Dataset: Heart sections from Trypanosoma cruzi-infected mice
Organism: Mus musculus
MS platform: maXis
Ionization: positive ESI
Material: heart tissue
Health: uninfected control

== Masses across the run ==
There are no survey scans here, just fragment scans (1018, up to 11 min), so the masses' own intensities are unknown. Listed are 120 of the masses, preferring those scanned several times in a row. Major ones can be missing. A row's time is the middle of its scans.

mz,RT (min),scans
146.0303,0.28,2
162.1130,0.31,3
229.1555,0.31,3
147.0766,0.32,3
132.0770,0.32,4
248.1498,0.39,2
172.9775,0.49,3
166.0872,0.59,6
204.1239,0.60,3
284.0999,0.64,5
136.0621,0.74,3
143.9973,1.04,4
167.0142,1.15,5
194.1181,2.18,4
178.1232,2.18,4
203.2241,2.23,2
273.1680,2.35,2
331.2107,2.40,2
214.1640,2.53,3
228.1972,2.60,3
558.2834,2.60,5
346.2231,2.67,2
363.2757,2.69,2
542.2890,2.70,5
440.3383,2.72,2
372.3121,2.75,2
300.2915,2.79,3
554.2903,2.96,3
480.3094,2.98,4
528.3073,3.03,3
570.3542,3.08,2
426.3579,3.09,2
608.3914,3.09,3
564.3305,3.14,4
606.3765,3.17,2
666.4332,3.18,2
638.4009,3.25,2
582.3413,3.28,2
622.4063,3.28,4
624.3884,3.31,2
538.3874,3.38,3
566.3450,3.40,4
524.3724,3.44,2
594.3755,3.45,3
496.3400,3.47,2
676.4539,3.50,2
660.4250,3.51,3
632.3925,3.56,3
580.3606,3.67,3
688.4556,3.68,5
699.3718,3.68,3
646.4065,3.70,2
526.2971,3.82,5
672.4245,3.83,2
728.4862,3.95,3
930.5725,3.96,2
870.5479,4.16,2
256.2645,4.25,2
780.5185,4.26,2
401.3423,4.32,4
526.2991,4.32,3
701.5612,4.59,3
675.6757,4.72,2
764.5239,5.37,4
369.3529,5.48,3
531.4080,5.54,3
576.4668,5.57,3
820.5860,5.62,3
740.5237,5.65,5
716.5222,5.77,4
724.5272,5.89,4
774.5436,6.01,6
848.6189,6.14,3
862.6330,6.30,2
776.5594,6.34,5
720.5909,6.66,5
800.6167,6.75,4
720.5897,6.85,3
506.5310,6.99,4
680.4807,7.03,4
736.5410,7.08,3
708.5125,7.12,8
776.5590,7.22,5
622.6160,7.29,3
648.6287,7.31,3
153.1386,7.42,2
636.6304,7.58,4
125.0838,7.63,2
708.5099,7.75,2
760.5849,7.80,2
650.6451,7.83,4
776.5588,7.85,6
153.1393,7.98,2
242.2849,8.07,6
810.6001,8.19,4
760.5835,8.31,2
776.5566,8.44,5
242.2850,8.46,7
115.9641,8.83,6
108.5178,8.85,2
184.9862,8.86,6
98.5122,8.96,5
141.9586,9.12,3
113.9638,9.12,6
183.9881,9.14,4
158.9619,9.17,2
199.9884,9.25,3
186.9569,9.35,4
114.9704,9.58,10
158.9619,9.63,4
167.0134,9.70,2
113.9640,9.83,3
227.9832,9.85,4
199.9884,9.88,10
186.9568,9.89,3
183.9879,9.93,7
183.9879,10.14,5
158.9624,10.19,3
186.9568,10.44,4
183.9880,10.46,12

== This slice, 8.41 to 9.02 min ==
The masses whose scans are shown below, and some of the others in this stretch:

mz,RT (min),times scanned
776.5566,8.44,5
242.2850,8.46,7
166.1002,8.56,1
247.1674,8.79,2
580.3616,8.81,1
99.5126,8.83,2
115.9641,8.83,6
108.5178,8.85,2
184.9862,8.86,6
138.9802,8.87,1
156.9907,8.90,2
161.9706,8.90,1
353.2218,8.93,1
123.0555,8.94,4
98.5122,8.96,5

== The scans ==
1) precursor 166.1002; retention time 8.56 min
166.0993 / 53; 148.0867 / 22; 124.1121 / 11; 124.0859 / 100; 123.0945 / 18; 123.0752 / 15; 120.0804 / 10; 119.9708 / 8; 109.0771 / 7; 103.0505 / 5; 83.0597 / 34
Neutral losses: HNCO to 123.0945.

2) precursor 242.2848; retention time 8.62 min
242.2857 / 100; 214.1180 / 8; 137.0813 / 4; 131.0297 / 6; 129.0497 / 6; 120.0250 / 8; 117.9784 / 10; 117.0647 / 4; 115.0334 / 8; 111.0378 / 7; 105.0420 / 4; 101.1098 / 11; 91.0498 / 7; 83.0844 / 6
Ion formula probably C16H36N+. A better scan would help confirm this.

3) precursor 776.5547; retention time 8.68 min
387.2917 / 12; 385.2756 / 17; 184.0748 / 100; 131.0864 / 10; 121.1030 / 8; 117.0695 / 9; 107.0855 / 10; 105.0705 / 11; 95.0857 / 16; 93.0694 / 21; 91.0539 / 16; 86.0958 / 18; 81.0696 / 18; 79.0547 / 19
Ion formula probably C45H79NO7P+.
Assigned peaks: 79.0547 = C6H7+; 81.0696 = C6H9+; 86.0958 = C5H12N+; 91.0539 = C7H7+; 93.0694 = C7H9+; 95.0857 = C7H11+; 105.0705 = C8H9+; 107.0855 = C8H11+; 117.0695 = C9H9+

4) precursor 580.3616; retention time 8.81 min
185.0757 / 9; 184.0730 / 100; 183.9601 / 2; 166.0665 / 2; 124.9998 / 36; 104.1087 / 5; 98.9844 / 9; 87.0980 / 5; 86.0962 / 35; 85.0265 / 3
C28H55NO9P+; most likely C28H54NO9P as [M+H]+. No structure assigned. Likely class: Glycerophospholipids. A better scan would help confirm this.
Assigned peaks: 86.0962 = C5H12N+; 98.9844 = H4O4P+

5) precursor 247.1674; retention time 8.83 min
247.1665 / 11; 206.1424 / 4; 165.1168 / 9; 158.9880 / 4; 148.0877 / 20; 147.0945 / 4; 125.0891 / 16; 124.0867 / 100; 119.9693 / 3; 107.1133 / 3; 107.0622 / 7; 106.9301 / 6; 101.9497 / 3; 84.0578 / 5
The ion is C12H19N6+. A better scan would help confirm this.
Assigned peaks: 124.0867 = C6H10N3+ (C6H9N3 lost); 148.0877 = C8H10N3+ (C4H9N3 lost); 247.1665 = C12H19N6+ (precursor)

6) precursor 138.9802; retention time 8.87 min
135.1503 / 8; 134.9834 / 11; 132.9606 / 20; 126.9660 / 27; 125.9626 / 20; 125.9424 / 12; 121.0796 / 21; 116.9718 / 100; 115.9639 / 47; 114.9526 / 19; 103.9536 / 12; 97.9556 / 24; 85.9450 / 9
Reads as inorganic or metal-containing ion.

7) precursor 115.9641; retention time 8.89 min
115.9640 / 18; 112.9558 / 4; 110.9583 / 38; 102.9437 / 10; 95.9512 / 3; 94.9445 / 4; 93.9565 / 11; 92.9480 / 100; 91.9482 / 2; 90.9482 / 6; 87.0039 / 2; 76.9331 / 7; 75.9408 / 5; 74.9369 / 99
Reads as inorganic or metal-containing ion.

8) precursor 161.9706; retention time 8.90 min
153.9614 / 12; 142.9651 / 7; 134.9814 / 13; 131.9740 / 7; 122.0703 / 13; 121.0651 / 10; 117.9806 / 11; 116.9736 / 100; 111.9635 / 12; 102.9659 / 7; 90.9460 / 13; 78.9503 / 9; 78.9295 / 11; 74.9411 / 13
Neutral losses: CO2 to 117.9806.

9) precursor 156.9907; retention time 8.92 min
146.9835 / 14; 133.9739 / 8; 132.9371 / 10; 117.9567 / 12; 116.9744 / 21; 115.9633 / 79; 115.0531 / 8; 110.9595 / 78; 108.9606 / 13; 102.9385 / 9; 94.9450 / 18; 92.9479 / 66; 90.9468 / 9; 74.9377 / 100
Reads as inorganic or metal-containing ion.

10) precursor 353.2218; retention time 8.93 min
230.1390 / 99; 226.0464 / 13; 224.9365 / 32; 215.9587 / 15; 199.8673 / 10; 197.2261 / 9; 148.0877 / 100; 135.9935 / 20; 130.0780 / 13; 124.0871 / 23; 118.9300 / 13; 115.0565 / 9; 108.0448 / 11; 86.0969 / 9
Ion formula probably C22H29N2O2+. Some main peaks are unassigned, so the spectrum may be mixed.

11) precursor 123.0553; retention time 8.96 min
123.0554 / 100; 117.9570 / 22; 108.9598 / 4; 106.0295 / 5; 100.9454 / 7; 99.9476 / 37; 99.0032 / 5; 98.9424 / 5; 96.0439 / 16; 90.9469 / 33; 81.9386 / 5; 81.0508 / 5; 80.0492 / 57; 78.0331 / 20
The ion is C6H7N2O+. A better scan would help confirm this.

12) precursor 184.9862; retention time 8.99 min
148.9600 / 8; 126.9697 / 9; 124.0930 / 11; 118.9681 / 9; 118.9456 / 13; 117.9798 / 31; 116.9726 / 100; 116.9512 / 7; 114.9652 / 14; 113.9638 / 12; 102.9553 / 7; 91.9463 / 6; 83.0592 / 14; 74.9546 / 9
Reads as inorganic or metal-containing ion. A better scan would help confirm this.

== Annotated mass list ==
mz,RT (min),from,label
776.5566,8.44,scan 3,tentatively C45H79NO7P+
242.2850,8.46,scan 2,tentatively C16H36N+
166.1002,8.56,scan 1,unknown
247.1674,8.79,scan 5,probably C12H19N6+
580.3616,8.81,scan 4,probably C28H54NO9P [M+H]+
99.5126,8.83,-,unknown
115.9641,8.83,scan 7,probably an inorganic or metal-containing ion
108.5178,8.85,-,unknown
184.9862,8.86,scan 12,probably an inorganic or metal-containing ion
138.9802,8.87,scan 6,probably an inorganic or metal-containing ion
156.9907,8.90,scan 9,probably an inorganic or metal-containing ion
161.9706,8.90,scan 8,unknown
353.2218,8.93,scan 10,tentatively C22H29N2O2+ (the spectrum may be mixed)
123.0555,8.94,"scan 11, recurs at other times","probably C6H7N2O+ (perhaps background, or a peak's tail)"
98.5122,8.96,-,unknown